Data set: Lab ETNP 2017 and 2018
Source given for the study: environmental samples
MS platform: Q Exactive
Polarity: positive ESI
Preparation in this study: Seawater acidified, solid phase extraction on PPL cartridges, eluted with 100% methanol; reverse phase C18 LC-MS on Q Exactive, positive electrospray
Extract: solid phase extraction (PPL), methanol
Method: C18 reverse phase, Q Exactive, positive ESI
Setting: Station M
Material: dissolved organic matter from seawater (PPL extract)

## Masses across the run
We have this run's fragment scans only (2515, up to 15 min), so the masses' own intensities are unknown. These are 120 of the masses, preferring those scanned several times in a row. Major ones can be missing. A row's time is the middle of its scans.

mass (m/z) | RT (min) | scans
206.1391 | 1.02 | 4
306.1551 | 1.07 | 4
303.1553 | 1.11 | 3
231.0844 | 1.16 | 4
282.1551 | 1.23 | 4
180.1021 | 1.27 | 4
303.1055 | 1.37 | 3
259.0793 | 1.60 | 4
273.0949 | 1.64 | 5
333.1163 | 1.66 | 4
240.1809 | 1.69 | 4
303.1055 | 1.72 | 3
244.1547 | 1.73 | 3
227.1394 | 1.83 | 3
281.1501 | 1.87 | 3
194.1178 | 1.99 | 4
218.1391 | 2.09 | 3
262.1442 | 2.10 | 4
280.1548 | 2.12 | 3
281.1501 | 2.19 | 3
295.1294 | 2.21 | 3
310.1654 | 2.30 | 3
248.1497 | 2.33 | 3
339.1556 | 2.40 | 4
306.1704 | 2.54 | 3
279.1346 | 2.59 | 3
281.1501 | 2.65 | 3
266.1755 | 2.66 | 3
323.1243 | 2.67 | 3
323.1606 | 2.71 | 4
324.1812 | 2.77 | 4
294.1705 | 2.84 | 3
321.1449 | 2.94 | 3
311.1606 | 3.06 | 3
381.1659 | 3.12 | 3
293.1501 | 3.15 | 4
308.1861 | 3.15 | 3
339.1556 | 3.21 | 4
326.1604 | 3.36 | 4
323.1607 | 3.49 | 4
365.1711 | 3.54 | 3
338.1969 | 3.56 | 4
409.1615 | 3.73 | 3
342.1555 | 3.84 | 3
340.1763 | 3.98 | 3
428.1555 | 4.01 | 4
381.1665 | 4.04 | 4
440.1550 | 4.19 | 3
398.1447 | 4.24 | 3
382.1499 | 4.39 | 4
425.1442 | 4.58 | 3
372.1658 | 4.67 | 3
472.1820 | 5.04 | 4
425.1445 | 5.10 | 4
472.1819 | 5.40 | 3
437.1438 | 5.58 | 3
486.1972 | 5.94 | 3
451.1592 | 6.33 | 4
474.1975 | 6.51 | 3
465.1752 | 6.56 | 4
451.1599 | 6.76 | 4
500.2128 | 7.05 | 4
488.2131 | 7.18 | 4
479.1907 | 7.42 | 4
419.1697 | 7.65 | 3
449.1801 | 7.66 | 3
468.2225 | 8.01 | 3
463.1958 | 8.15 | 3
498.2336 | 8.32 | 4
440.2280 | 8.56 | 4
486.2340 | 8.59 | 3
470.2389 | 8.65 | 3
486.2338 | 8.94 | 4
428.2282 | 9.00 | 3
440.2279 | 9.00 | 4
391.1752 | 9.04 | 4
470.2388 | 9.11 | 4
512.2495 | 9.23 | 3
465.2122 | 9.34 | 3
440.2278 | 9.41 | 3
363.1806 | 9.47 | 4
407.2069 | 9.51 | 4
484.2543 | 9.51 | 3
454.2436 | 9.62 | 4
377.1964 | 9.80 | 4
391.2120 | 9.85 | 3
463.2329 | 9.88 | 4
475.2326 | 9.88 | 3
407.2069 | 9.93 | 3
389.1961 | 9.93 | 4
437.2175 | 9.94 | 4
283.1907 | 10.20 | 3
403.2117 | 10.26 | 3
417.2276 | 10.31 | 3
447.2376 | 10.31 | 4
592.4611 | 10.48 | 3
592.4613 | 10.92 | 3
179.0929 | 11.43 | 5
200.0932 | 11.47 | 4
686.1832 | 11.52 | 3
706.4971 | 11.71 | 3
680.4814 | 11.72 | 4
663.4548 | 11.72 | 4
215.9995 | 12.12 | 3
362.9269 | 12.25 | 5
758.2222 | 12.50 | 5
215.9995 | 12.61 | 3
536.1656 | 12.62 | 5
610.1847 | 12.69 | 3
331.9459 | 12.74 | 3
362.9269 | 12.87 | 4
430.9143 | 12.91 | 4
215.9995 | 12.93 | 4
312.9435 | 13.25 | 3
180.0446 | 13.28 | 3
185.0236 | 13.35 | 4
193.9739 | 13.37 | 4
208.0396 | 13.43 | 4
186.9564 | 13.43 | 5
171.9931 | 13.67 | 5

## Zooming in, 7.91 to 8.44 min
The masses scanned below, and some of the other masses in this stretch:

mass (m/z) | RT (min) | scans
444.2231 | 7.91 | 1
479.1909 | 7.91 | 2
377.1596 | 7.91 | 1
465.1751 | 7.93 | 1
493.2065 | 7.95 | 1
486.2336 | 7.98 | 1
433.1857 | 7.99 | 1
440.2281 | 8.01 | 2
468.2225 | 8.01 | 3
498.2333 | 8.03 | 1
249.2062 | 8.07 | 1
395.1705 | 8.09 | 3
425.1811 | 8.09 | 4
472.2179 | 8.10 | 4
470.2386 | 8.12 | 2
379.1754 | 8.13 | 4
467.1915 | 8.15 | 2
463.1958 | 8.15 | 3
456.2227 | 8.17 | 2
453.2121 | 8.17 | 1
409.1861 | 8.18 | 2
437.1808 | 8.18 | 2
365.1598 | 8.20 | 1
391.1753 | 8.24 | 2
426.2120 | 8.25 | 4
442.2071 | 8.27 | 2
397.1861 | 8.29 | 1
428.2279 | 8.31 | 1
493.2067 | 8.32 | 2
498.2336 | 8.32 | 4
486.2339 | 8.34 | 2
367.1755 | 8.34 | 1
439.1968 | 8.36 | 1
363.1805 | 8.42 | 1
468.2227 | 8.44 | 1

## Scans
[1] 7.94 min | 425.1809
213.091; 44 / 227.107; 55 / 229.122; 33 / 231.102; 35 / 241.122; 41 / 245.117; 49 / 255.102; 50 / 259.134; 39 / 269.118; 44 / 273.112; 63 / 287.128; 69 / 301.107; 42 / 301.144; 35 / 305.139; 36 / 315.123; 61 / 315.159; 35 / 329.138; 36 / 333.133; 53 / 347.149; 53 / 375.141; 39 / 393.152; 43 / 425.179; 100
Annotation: Composition C21H29O9+; not identified further. (p = 1.00).
Fragment ions:
  425.179: C21H29O9+ (precursor)
  347.149: C19H23O6+ (loss of C2H6O3)
  333.133: C18H21O6+ (loss of C3H8O3)
  329.138: C19H21O5+
  315.159: C19H23O4+ (loss of C2H6O5)
  315.123: C18H19O5+
  305.139: C17H21O5+ (loss of C4H8O4)
  301.144: C18H21O4+ (loss of C3H8O5)
  287.128: C17H19O4+ (loss of C4H10O5)
  273.112: C16H17O4+ (loss of C5H12O5)
  259.134: C16H19O3+ (loss of C5H10O6)
  245.117: C15H17O3+ (loss of C6H12O6)
  241.122: C16H17O2+ (loss of C5H12O7)
  231.102: C14H15O3+ (loss of C7H14O6)
  229.122: C15H17O2+ (loss of C6H12O7)
  227.107: C15H15O2+ (loss of C6H14O7)
  213.091: C14H13O2+

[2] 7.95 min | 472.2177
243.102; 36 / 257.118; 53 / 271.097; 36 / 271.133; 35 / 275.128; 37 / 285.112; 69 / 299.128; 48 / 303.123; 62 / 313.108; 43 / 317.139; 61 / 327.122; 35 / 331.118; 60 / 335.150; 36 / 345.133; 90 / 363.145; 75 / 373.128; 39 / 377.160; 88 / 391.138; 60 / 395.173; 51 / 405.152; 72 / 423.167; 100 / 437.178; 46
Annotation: C22H34NO10+; most likely C22H30O10 as [M+NH4]+. No structure assigned. (p = 0.96).
Fragment ions:
  423.167: C21H27O9+
  377.160: C20H25O7+
  373.128: C20H21O7+
  363.145: C19H23O7+
  345.133: C19H21O6+
  335.150: C18H23O6+ (loss of C4H11NO4)
  327.122: C19H19O5+
  275.128: C16H19O4+ (loss of C6H15NO6)
  257.118: C16H17O3+
  243.102: C15H15O3+

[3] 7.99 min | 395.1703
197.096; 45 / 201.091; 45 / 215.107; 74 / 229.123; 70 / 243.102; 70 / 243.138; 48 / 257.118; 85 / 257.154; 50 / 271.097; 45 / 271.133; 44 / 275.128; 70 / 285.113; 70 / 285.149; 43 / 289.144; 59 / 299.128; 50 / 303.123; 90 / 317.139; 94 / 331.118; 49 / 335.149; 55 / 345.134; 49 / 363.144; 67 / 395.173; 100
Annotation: Composition C20H27O8+; not identified further. (p = 1.00).
Fragment ions:
  395.173: C20H27O8+ (precursor)
  363.144: C19H23O7+ (loss of CH4O)
  345.134: C19H21O6+
  335.149: C18H23O6+ (loss of C2H4O2)
  331.118: C18H19O6+
  317.139: C18H21O5+ (loss of C2H6O3)
  303.123: C17H19O5+ (loss of C3H8O3)
  299.128: C18H19O4+
  289.144: C17H21O4+ (loss of C3H6O4)
  285.149: C18H21O3+ (loss of C2H6O5)
  285.113: C17H17O4+
  275.128: C16H19O4+ (loss of C4H8O4)
  271.133: C17H19O3+ (loss of C3H8O5)
  257.154: C17H21O2+ (loss of C3H6O6)
  257.118: C16H17O3+ (loss of C4H10O5)
  243.138: C16H19O2+ (loss of C4H8O6)
  243.102: C15H15O3+ (loss of C5H12O5)
  229.123: C15H17O2+ (loss of C5H10O6)
  215.107: C14H15O2+ (loss of C6H12O6)
  201.091: C13H13O2+ (loss of C7H14O6)
  197.096: C14H13O+ (loss of C6H14O7)

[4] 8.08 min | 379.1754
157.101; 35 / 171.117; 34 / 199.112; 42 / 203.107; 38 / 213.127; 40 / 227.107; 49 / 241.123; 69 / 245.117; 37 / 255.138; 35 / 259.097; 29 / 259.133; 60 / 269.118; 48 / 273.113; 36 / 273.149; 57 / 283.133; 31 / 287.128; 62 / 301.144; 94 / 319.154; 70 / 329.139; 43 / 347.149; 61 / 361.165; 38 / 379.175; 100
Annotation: Composition C20H27O7+; not identified further. (p = 1.00).
Fragment ions:
  379.175: C20H27O7+ (precursor)
  361.165: C20H25O6+ (loss of H2O)
  347.149: C19H23O6+ (loss of CH4O)
  329.139: C19H21O5+
  319.154: C18H23O5+ (loss of C2H4O2)
  301.144: C18H21O4+ (loss of C2H6O3)
  287.128: C17H19O4+ (loss of C3H8O3)
  283.133: C18H19O3+
  273.149: C17H21O3+ (loss of C3H6O4)
  273.113: C16H17O4+ (loss of C4H10O3)
  269.118: C17H17O3+
  259.133: C16H19O3+ (loss of C4H8O4)
  259.097: C15H15O4+ (loss of C5H12O3)
  255.138: C17H19O2+ (loss of C3H8O5)
  245.117: C15H17O3+ (loss of C5H10O4)
  241.123: C16H17O2+ (loss of C4H10O5)
  227.107: C15H15O2+ (loss of C5H12O5)
  213.127: C15H17O+ (loss of C5H10O6)
  203.107: C13H15O2+ (loss of C7H12O5)
  199.112: C14H15O+ (loss of C6H12O6)
  171.117: C13H15+
  157.101: C12H13+

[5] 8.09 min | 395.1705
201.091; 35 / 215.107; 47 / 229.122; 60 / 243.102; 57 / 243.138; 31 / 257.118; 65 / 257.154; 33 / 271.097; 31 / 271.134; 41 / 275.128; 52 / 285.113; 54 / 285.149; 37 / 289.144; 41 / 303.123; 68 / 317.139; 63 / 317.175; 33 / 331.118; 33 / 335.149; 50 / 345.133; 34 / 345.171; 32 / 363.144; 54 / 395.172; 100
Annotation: Composition C20H27O8+; not identified further. (p = 1.00).
Fragment ions:
  395.172: C20H27O8+ (precursor)
  363.144: C19H23O7+ (loss of CH4O)
  345.133: C19H21O6+
  335.149: C18H23O6+ (loss of C2H4O2)
  331.118: C18H19O6+
  317.175: C19H25O4+ (loss of CH2O4)
  317.139: C18H21O5+ (loss of C2H6O3)
  303.123: C17H19O5+ (loss of C3H8O3)
  289.144: C17H21O4+ (loss of C3H6O4)
  285.149: C18H21O3+ (loss of C2H6O5)
  285.113: C17H17O4+
  275.128: C16H19O4+ (loss of C4H8O4)
  271.134: C17H19O3+ (loss of C3H8O5)
  257.154: C17H21O2+ (loss of C3H6O6)
  257.118: C16H17O3+ (loss of C4H10O5)
  243.138: C16H19O2+ (loss of C4H8O6)
  243.102: C15H15O3+ (loss of C5H12O5)
  229.122: C15H17O2+ (loss of C5H10O6)
  215.107: C14H15O2+ (loss of C6H12O6)
  201.091: C13H13O2+ (loss of C7H14O6)

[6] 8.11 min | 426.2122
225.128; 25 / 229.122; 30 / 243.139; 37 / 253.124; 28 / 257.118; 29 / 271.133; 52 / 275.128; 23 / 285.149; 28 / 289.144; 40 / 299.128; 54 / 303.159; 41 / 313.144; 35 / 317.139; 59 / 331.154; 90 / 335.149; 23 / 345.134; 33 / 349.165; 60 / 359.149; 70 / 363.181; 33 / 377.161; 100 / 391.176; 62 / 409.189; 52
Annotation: C21H32NO8+; most likely C21H28O8 as [M+NH4]+. No structure assigned. (p = 0.96).
Fragment ions:
  391.176: C21H27O7+ (loss of H2O + NH3)
  377.161: C20H25O7+
  363.181: C20H27O6+ (loss of CH5NO2)
  359.149: C20H23O6+
  349.165: C19H25O6+ (loss of C2H7NO2)
  345.134: C19H21O6+
  335.149: C18H23O6+ (loss of C3H9NO2)
  331.154: C19H23O5+
  317.139: C18H21O5+
  313.144: C19H21O4+
  303.159: C18H23O4+ (loss of C3H9NO4)
  299.128: C18H19O4+
  289.144: C17H21O4+ (loss of C4H11NO4)
  285.149: C18H21O3+
  275.128: C16H19O4+ (loss of C5H13NO4)
  243.139: C16H19O2+ (loss of C5H13NO6)
  229.122: C15H17O2+ (loss of C6H15NO6)
  225.128: C16H17O+

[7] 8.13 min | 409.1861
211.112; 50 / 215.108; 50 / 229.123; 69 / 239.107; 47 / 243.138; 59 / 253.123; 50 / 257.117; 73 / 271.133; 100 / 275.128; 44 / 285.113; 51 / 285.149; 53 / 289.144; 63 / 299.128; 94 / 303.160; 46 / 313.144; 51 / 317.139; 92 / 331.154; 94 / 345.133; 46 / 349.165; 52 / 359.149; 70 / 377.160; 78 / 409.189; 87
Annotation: C21H29O8+; most likely C21H28O8 as [M+H]+. No structure assigned. (p = 0.97).
Fragment ions:
  409.189: C21H29O8+ (precursor)
  377.160: C20H25O7+ (loss of CH4O)
  359.149: C20H23O6+
  349.165: C19H25O6+ (loss of C2H4O2)
  345.133: C19H21O6+
  331.154: C19H23O5+ (loss of C2H6O3)
  317.139: C18H21O5+ (loss of C3H8O3)
  313.144: C19H21O4+
  303.160: C18H23O4+ (loss of C3H6O4)
  299.128: C18H19O4+
  289.144: C17H21O4+ (loss of C4H8O4)
  285.149: C18H21O3+ (loss of C3H8O5)
  275.128: C16H19O4+ (loss of C5H10O4)
  271.133: C17H19O3+ (loss of C4H10O5)
  257.117: C16H17O3+ (loss of C5H12O5)
  243.138: C16H19O2+ (loss of C5H10O6)
  229.123: C15H17O2+ (loss of C6H12O6)
  215.108: C14H15O2+ (loss of C7H14O6)
  211.112: C15H15O+ (loss of C6H14O7)

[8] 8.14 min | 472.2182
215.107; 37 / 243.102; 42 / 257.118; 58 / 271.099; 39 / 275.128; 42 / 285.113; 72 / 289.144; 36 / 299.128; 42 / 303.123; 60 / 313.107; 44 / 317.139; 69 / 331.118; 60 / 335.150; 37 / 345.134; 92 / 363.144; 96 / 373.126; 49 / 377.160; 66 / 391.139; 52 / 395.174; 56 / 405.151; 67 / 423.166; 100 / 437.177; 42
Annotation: C22H34NO10+; most likely C22H30O10 as [M+NH4]+. No structure assigned. (p = 0.98).
Fragment ions:
  423.166: C21H27O9+
  391.139: C20H23O8+
  377.160: C20H25O7+
  363.144: C19H23O7+
  345.134: C19H21O6+
  335.150: C18H23O6+ (loss of C4H11NO4)
  289.144: C17H21O4+ (loss of C5H13NO6)
  275.128: C16H19O4+ (loss of C6H15NO6)
  257.118: C16H17O3+
  243.102: C15H15O3+
  215.107: C14H15O2+

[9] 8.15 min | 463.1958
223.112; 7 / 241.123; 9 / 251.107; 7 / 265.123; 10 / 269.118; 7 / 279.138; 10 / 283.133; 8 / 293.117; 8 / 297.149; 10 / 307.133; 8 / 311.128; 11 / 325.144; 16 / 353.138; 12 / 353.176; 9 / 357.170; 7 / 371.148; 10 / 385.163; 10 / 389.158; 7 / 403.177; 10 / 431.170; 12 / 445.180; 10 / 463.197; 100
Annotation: Composition C24H31O9+; not identified further. (p = 0.92).
Fragment ions:
  463.197: C24H31O9+ (precursor)
  431.170: C23H27O8+ (loss of CH4O)
  403.177: C22H27O7+ (loss of C2H4O2)
  371.148: C21H23O6+ (loss of C3H8O3)
  357.170: C21H25O5+ (loss of C3H6O4)
  353.176: C22H25O4+ (loss of C2H6O5)
  353.138: C21H21O5+
  325.144: C20H21O4+ (loss of C4H10O5)
  311.128: C19H19O4+ (loss of C5H12O5)
  297.149: C19H21O3+ (loss of C5H10O6)
  283.133: C18H19O3+ (loss of C6H12O6)
  279.138: C19H19O2+ (loss of C5H12O7)
  269.118: C17H17O3+ (loss of C7H14O6)
  265.123: C18H17O2+ (loss of C6H14O7)
  251.107: C17H15O2+
  241.123: C16H17O2+
  223.112: C16H15O+

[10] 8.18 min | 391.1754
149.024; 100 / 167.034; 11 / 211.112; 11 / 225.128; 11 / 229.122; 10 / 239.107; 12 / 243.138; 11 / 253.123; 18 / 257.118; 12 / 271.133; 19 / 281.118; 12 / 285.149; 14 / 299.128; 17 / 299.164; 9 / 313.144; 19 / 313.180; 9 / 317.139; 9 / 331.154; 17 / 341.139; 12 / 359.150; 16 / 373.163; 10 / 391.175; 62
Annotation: Composition C21H27O7+; not identified further. (p = 1.00).
Fragment ions:
  391.175: C21H27O7+ (precursor)
  359.150: C20H23O6+ (loss of CH4O)
  341.139: C20H21O5+
  331.154: C19H23O5+ (loss of C2H4O2)
  317.139: C18H21O5+ (loss of C3H6O2)
  313.180: C20H25O3+ (loss of CH2O4)
  313.144: C19H21O4+ (loss of C2H6O3)
  299.164: C19H23O3+ (loss of C2H4O4)
  299.128: C18H19O4+ (loss of C3H8O3)
  285.149: C18H21O3+ (loss of C3H6O4)
  281.118: C18H17O3+
  271.133: C17H19O3+ (loss of C4H8O4)
  257.118: C16H17O3+ (loss of C5H10O4)
  253.123: C17H17O2+ (loss of C4H10O5)
  243.138: C16H19O2+ (loss of C5H8O5)
  239.107: C16H15O2+ (loss of C5H12O5)
  229.122: C15H17O2+ (loss of C6H10O5)
  225.128: C16H17O+ (loss of C5H10O6)
  211.112: C15H15O+ (loss of C6H12O6)
  167.034: C8H7O4+
  149.024: C8H5O3+

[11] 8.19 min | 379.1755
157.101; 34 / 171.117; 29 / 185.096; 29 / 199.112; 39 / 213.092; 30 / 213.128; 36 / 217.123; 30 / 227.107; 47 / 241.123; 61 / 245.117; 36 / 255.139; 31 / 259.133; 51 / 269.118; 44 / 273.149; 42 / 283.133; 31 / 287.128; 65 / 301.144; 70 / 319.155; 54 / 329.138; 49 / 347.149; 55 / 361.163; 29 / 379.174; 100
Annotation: Composition C20H27O7+; not identified further. (p = 1.00).
Fragment ions:
  379.174: C20H27O7+ (precursor)
  347.149: C19H23O6+ (loss of CH4O)
  329.138: C19H21O5+
  319.155: C18H23O5+ (loss of C2H4O2)
  301.144: C18H21O4+ (loss of C2H6O3)
  287.128: C17H19O4+ (loss of C3H8O3)
  283.133: C18H19O3+
  273.149: C17H21O3+ (loss of C3H6O4)
  269.118: C17H17O3+
  259.133: C16H19O3+ (loss of C4H8O4)
  255.139: C17H19O2+ (loss of C3H8O5)
  245.117: C15H17O3+ (loss of C5H10O4)
  241.123: C16H17O2+ (loss of C4H10O5)
  227.107: C15H15O2+ (loss of C5H12O5)
  217.123: C14H17O2+ (loss of C6H10O5)
  213.128: C15H17O+ (loss of C5H10O6)
  213.092: C14H13O2+ (loss of C6H14O5)
  199.112: C14H15O+ (loss of C6H12O6)
  185.096: C13H13O+ (loss of C7H14O6)
  171.117: C13H15+
  157.101: C12H13+

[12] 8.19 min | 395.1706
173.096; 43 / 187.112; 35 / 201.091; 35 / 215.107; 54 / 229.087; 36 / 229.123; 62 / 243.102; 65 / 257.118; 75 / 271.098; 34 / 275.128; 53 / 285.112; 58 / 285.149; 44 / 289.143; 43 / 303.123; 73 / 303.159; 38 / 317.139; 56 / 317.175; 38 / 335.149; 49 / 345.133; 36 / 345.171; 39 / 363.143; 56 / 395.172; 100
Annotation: C20H27O8+; most likely C20H26O8 as [M+H]+. No structure assigned. (p = 0.97).
Fragment ions:
  395.172: C20H27O8+ (precursor)
  345.133: C19H21O6+
  335.149: C18H23O6+ (loss of C2H4O2)
  317.175: C19H25O4+ (loss of CH2O4)
  317.139: C18H21O5+ (loss of C2H6O3)
  303.159: C18H23O4+ (loss of C2H4O4)
  303.123: C17H19O5+ (loss of C3H8O3)
  289.143: C17H21O4+ (loss of C3H6O4)
  285.149: C18H21O3+ (loss of C2H6O5)
  285.112: C17H17O4+
  275.128: C16H19O4+ (loss of C4H8O4)
  257.118: C16H17O3+ (loss of C4H10O5)
  243.102: C15H15O3+ (loss of C5H12O5)
  229.123: C15H17O2+ (loss of C5H10O6)
  229.087: C14H13O3+ (loss of C6H14O5)
  215.107: C14H15O2+ (loss of C6H12O6)
  201.091: C13H13O2+ (loss of C7H14O6)
  187.112: C13H15O+
  173.096: C12H13O+

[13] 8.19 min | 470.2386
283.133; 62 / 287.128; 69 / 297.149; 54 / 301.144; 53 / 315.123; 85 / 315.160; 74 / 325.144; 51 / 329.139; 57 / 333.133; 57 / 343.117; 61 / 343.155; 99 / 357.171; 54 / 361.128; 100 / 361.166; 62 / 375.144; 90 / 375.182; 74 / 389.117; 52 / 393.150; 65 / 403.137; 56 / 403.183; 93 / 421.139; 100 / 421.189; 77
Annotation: Composition C23H36NO9+; not identified further. Some main peaks are unassigned, so the spectrum may be mixed.

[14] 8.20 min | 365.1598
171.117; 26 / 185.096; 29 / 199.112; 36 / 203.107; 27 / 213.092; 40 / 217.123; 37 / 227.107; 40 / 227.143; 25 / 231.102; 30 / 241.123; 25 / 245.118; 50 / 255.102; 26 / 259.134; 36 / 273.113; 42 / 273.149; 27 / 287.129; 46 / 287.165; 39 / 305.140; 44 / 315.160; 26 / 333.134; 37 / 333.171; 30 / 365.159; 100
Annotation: Composition C19H25O7+; not identified further. (p = 1.00).
Fragment ions:
  365.159: C19H25O7+ (precursor)
  333.134: C18H21O6+ (loss of CH4O)
  305.140: C17H21O5+ (loss of C2H4O2)
  287.165: C18H23O3+ (loss of CH2O4)
  287.129: C17H19O4+ (loss of C2H6O3)
  273.149: C17H21O3+ (loss of C2H4O4)
  273.113: C16H17O4+ (loss of C3H8O3)
  259.134: C16H19O3+ (loss of C3H6O4)
  255.102: C16H15O3+
  245.118: C15H17O3+ (loss of C4H8O4)
  241.123: C16H17O2+ (loss of C3H8O5)
  231.102: C14H15O3+ (loss of C5H10O4)
  227.143: C16H19O+ (loss of C3H6O6)
  227.107: C15H15O2+ (loss of C4H10O5)
  217.123: C14H17O2+ (loss of C5H8O5)
  213.092: C14H13O2+ (loss of C5H12O5)
  203.107: C13H15O2+ (loss of C6H10O5)
  199.112: C14H15O+ (loss of C5H10O6)
  185.096: C13H13O+ (loss of C6H12O6)
  171.117: C13H15+ (loss of C6H10O7)

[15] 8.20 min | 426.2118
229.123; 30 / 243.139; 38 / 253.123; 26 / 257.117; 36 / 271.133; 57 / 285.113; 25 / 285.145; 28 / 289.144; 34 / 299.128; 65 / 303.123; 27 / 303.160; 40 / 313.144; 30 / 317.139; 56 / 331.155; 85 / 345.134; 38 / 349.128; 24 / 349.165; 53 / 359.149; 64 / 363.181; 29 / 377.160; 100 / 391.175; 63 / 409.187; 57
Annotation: C21H32NO8+; most likely C21H28O8 as [M+NH4]+. No structure assigned. (p = 0.95).
Fragment ions:
  409.187: C21H29O8+ (loss of NH3)
  391.175: C21H27O7+ (loss of H2O + NH3)
  377.160: C20H25O7+
  363.181: C20H27O6+ (loss of CH5NO2)
  359.149: C20H23O6+
  349.165: C19H25O6+ (loss of C2H7NO2)
  349.128: C18H21O7+
  345.134: C19H21O6+
  331.155: C19H23O5+
  317.139: C18H21O5+
  313.144: C19H21O4+
  303.160: C18H23O4+ (loss of C3H9NO4)
  299.128: C18H19O4+
  289.144: C17H21O4+ (loss of C4H11NO4)
  243.139: C16H19O2+ (loss of C5H13NO6)
  229.123: C15H17O2+ (loss of C6H15NO6)

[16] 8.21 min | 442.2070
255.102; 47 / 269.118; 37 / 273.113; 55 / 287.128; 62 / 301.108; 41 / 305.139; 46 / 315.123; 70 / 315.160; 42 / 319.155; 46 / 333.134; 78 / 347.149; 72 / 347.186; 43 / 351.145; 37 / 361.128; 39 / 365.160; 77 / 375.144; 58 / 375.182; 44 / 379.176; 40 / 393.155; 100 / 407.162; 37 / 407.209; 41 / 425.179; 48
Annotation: C21H32NO9+; most likely C21H28O9 as [M+NH4]+. No structure assigned. (p = 1.00).
Fragment ions:
  393.155: C20H25O8+
  379.176: C20H27O7+ (loss of CH5NO2)
  375.144: C20H23O7+
  365.160: C19H25O7+ (loss of C2H7NO2)
  361.128: C19H21O7+
  351.145: C18H23O7+ (loss of C3H9NO2)
  347.186: C20H27O5+ (loss of CH5NO4)
  347.149: C19H23O6+
  333.134: C18H21O6+
  319.155: C18H23O5+ (loss of C3H9NO4)
  315.160: C19H23O4+
  315.123: C18H19O5+
  305.139: C17H21O5+ (loss of C4H11NO4)

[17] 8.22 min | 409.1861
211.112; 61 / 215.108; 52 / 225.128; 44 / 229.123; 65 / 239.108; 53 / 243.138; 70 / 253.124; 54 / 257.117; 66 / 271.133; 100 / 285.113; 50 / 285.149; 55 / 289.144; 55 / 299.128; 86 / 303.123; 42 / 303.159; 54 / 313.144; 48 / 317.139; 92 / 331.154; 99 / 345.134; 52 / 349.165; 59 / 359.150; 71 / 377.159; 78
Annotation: Composition C21H29O8+; not identified further. (p = 0.99).
Fragment ions:
  377.159: C20H25O7+ (loss of CH4O)
  359.150: C20H23O6+
  349.165: C19H25O6+ (loss of C2H4O2)
  345.134: C19H21O6+
  331.154: C19H23O5+ (loss of C2H6O3)
  317.139: C18H21O5+ (loss of C3H8O3)
  313.144: C19H21O4+
  303.159: C18H23O4+ (loss of C3H6O4)
  303.123: C17H19O5+ (loss of C4H10O3)
  299.128: C18H19O4+
  289.144: C17H21O4+ (loss of C4H8O4)
  285.149: C18H21O3+ (loss of C3H8O5)
  271.133: C17H19O3+ (loss of C4H10O5)
  257.117: C16H17O3+ (loss of C5H12O5)
  243.138: C16H19O2+ (loss of C5H10O6)
  229.123: C15H17O2+ (loss of C6H12O6)
  225.128: C16H17O+ (loss of C5H12O7)
  215.108: C14H15O2+ (loss of C7H14O6)
  211.112: C15H15O+ (loss of C6H14O7)

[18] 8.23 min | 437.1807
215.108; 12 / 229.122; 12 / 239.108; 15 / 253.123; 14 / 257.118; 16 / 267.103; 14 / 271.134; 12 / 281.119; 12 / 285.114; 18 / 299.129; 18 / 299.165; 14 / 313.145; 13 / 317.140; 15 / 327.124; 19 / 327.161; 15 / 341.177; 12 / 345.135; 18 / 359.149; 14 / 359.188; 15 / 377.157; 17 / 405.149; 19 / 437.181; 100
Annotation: Composition C22H29O9+; not identified further. (p = 0.97).
Fragment ions:
  437.181: C22H29O9+ (precursor)
  359.149: C20H23O6+ (loss of C2H6O3)
  345.135: C19H21O6+ (loss of C3H8O3)
  327.161: C20H23O4+ (loss of C2H6O5)
  327.124: C19H19O5+
  317.140: C18H21O5+ (loss of C4H8O4)
  313.145: C19H21O4+ (loss of C3H8O5)
  299.165: C19H23O3+ (loss of C3H6O6)
  299.129: C18H19O4+ (loss of C4H10O5)
  285.114: C17H17O4+ (loss of C5H12O5)
  271.134: C17H19O3+ (loss of C5H10O6)
  257.118: C16H17O3+ (loss of C6H12O6)
  253.123: C17H17O2+ (loss of C5H12O7)
  239.108: C16H15O2+ (loss of C6H14O7)
  229.122: C15H17O2+
  215.108: C14H15O2+

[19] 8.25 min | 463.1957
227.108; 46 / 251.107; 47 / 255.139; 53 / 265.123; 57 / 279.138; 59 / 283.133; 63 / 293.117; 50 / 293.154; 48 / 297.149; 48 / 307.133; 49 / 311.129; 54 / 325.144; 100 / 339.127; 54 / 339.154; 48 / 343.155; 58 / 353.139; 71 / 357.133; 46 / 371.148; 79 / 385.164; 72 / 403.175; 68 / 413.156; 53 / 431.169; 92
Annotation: Composition C24H31O9+; not identified further. (p = 0.92).
Fragment ions:
  431.169: C23H27O8+ (loss of CH4O)
  403.175: C22H27O7+ (loss of C2H4O2)
  385.164: C22H25O6+ (loss of C2H6O3)
  371.148: C21H23O6+ (loss of C3H8O3)
  357.133: C20H21O6+ (loss of C4H10O3)
  353.139: C21H21O5+
  343.155: C20H23O5+ (loss of C4H8O4)
  325.144: C20H21O4+ (loss of C4H10O5)
  311.129: C19H19O4+ (loss of C5H12O5)
  297.149: C19H21O3+ (loss of C5H10O6)
  293.154: C20H21O2+ (loss of C4H10O7)
  283.133: C18H19O3+ (loss of C6H12O6)
  279.138: C19H19O2+ (loss of C5H12O7)
  265.123: C18H17O2+ (loss of C6H14O7)
  255.139: C17H19O2+
  251.107: C17H15O2+
  227.108: C15H15O2+

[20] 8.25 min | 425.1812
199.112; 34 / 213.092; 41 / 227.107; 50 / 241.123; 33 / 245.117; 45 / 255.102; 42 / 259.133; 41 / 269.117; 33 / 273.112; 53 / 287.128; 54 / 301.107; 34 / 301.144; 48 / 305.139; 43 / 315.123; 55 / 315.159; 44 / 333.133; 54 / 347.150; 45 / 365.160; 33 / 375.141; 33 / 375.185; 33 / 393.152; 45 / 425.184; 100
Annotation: Composition C21H29O9+; not identified further. (p = 1.00).
Fragment ions:
  425.184: C21H29O9+ (precursor)
  365.160: C19H25O7+ (loss of C2H4O2)
  347.150: C19H23O6+ (loss of C2H6O3)
  333.133: C18H21O6+ (loss of C3H8O3)
  315.159: C19H23O4+ (loss of C2H6O5)
  315.123: C18H19O5+
  305.139: C17H21O5+ (loss of C4H8O4)
  301.144: C18H21O4+ (loss of C3H8O5)
  287.128: C17H19O4+ (loss of C4H10O5)
  273.112: C16H17O4+ (loss of C5H12O5)
  259.133: C16H19O3+ (loss of C5H10O6)
  245.117: C15H17O3+ (loss of C6H12O6)
  241.123: C16H17O2+ (loss of C5H12O7)
  227.107: C15H15O2+ (loss of C6H14O7)
  213.092: C14H13O2+
  199.112: C14H15O+

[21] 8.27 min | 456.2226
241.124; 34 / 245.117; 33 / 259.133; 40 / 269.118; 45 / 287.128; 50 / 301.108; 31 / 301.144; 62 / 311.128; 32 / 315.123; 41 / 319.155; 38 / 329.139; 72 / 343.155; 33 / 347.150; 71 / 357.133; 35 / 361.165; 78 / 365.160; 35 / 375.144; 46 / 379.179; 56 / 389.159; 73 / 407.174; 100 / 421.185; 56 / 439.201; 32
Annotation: C22H34NO9+; most likely C22H30O9 as [M+NH4]+. No structure assigned. (p = 1.00).
Fragment ions:
  421.185: C22H29O8+ (loss of H2O + NH3)
  389.159: C21H25O7+
  375.144: C20H23O7+
  365.160: C19H25O7+ (loss of C3H9NO2)
  361.165: C20H25O6+
  357.133: C20H21O6+
  347.150: C19H23O6+
  343.155: C20H23O5+
  329.139: C19H21O5+
  319.155: C18H23O5+ (loss of C4H11NO4)
  311.128: C19H19O4+
  259.133: C16H19O3+ (loss of C6H15NO6)
  245.117: C15H17O3+
  241.124: C16H17O2+

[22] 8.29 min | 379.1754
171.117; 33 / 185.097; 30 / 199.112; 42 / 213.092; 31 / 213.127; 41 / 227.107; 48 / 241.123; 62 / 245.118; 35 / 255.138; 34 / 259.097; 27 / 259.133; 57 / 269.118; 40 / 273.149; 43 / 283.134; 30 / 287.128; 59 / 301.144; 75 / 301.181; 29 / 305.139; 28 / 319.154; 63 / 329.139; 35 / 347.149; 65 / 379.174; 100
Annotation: Composition C20H27O7+; not identified further. (p = 1.00).
Fragment ions:
  379.174: C20H27O7+ (precursor)
  347.149: C19H23O6+ (loss of CH4O)
  329.139: C19H21O5+
  319.154: C18H23O5+ (loss of C2H4O2)
  305.139: C17H21O5+ (loss of C3H6O2)
  301.181: C19H25O3+ (loss of CH2O4)
  301.144: C18H21O4+ (loss of C2H6O3)
  287.128: C17H19O4+ (loss of C3H8O3)
  283.134: C18H19O3+
  273.149: C17H21O3+ (loss of C3H6O4)
  269.118: C17H17O3+
  259.133: C16H19O3+ (loss of C4H8O4)
  259.097: C15H15O4+ (loss of C5H12O3)
  255.138: C17H19O2+ (loss of C3H8O5)
  245.118: C15H17O3+ (loss of C5H10O4)
  241.123: C16H17O2+ (loss of C4H10O5)
  227.107: C15H15O2+ (loss of C5H12O5)
  213.127: C15H17O+ (loss of C5H10O6)
  213.092: C14H13O2+ (loss of C6H14O5)
  199.112: C14H15O+ (loss of C6H12O6)
  185.097: C13H13O+ (loss of C7H14O6)
  171.117: C13H15+

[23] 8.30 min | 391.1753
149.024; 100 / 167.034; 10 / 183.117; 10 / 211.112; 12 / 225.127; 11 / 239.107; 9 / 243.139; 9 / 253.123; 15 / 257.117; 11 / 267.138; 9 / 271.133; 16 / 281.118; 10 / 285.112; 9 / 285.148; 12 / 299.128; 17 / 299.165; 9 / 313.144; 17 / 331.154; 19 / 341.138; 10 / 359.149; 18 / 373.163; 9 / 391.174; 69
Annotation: Composition C21H27O7+; not identified further. (p = 0.99).
Fragment ions:
  391.174: C21H27O7+ (precursor)
  359.149: C20H23O6+ (loss of CH4O)
  341.138: C20H21O5+
  331.154: C19H23O5+ (loss of C2H4O2)
  313.144: C19H21O4+ (loss of C2H6O3)
  299.165: C19H23O3+ (loss of C2H4O4)
  299.128: C18H19O4+ (loss of C3H8O3)
  285.148: C18H21O3+ (loss of C3H6O4)
  285.112: C17H17O4+ (loss of C4H10O3)
  281.118: C18H17O3+
  271.133: C17H19O3+ (loss of C4H8O4)
  267.138: C18H19O2+ (loss of C3H8O5)
  257.117: C16H17O3+ (loss of C5H10O4)
  253.123: C17H17O2+ (loss of C4H10O5)
  243.139: C16H19O2+ (loss of C5H8O5)
  239.107: C16H15O2+ (loss of C5H12O5)
  225.127: C16H17O+ (loss of C5H10O6)
  211.112: C15H15O+ (loss of C6H12O6)
  183.117: C14H15+
  167.034: C8H7O4+
  149.024: C8H5O3+

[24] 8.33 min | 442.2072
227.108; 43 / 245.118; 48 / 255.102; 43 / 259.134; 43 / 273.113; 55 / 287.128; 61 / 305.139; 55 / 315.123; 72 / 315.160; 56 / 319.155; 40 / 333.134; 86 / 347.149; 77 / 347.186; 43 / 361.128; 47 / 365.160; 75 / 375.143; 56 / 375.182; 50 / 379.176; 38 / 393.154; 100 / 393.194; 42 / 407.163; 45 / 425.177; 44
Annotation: C21H32NO9+; most likely C21H28O9 as [M+NH4]+. No structure assigned. (p = 0.98).
Fragment ions:
  393.154: C20H25O8+
  379.176: C20H27O7+ (loss of CH5NO2)
  375.143: C20H23O7+
  365.160: C19H25O7+ (loss of C2H7NO2)
  361.128: C19H21O7+
  347.186: C20H27O5+ (loss of CH5NO4)
  347.149: C19H23O6+
  333.134: C18H21O6+
  319.155: C18H23O5+ (loss of C3H9NO4)
  315.160: C19H23O4+
  315.123: C18H19O5+
  305.139: C17H21O5+ (loss of C4H11NO4)
  259.134: C16H19O3+ (loss of C5H13NO6)
  245.118: C15H17O3+ (loss of C6H15NO6)
  227.108: C15H15O2+

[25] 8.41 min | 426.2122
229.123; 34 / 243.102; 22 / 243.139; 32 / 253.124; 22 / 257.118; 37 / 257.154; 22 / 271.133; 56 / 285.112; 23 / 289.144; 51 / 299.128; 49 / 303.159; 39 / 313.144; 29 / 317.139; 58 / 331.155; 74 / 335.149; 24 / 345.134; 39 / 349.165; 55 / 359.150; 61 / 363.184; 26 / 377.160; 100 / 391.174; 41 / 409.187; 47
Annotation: C21H32NO8+; most likely C21H28O8 as [M+NH4]+. No structure assigned. (p = 0.97).
Fragment ions:
  409.187: C21H29O8+ (loss of NH3)
  377.160: C20H25O7+
  359.150: C20H23O6+
  349.165: C19H25O6+ (loss of C2H7NO2)
  345.134: C19H21O6+
  335.149: C18H23O6+ (loss of C3H9NO2)
  331.155: C19H23O5+
  317.139: C18H21O5+
  313.144: C19H21O4+
  303.159: C18H23O4+ (loss of C3H9NO4)
  299.128: C18H19O4+
  289.144: C17H21O4+ (loss of C4H11NO4)
  257.154: C17H21O2+ (loss of C4H11NO6)
  243.139: C16H19O2+ (loss of C5H13NO6)
  229.123: C15H17O2+ (loss of C6H15NO6)

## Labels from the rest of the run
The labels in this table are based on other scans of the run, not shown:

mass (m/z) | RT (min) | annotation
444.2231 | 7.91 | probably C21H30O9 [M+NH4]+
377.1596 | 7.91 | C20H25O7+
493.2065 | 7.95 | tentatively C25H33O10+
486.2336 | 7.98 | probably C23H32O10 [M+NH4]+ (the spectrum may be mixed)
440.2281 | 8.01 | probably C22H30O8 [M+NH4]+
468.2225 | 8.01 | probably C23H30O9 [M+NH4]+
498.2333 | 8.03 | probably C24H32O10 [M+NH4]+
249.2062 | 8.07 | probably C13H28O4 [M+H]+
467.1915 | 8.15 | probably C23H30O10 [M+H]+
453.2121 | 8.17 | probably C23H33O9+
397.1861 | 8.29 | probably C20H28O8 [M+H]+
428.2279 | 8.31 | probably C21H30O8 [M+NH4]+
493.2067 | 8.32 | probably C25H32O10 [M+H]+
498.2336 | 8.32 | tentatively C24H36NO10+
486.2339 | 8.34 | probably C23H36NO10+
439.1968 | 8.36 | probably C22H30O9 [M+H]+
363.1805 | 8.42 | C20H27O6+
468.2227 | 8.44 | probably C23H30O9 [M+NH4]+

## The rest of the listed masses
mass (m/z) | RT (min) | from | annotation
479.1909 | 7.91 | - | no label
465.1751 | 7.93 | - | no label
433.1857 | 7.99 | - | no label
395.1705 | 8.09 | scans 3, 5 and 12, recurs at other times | probably C20H26O8 [M+H]+ (perhaps background, or a peak's tail)
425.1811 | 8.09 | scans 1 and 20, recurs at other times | C21H29O9+ (perhaps background, or a peak's tail)
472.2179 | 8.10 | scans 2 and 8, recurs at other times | probably C22H30O10 [M+NH4]+ (perhaps background, or a peak's tail)
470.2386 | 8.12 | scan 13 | probably C23H36NO9+ (the spectrum may be mixed)
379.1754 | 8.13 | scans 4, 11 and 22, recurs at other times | C20H27O7+ (perhaps background, or a peak's tail)
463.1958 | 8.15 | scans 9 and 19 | C24H31O9+
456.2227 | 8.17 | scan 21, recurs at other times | probably C22H30O9 [M+NH4]+ (perhaps background, or a peak's tail)
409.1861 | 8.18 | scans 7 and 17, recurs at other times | probably C21H28O8 [M+H]+ (perhaps background, or a peak's tail)
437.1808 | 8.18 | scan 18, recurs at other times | C22H29O9+ (perhaps background, or a peak's tail)
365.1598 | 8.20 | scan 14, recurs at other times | C19H25O7+ (perhaps background, or a peak's tail)
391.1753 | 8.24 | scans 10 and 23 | C21H27O7+
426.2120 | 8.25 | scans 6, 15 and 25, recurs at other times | probably C21H28O8 [M+NH4]+ (perhaps background, or a peak's tail)
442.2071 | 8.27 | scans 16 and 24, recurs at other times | probably C21H28O9 [M+NH4]+ (perhaps background, or a peak's tail)
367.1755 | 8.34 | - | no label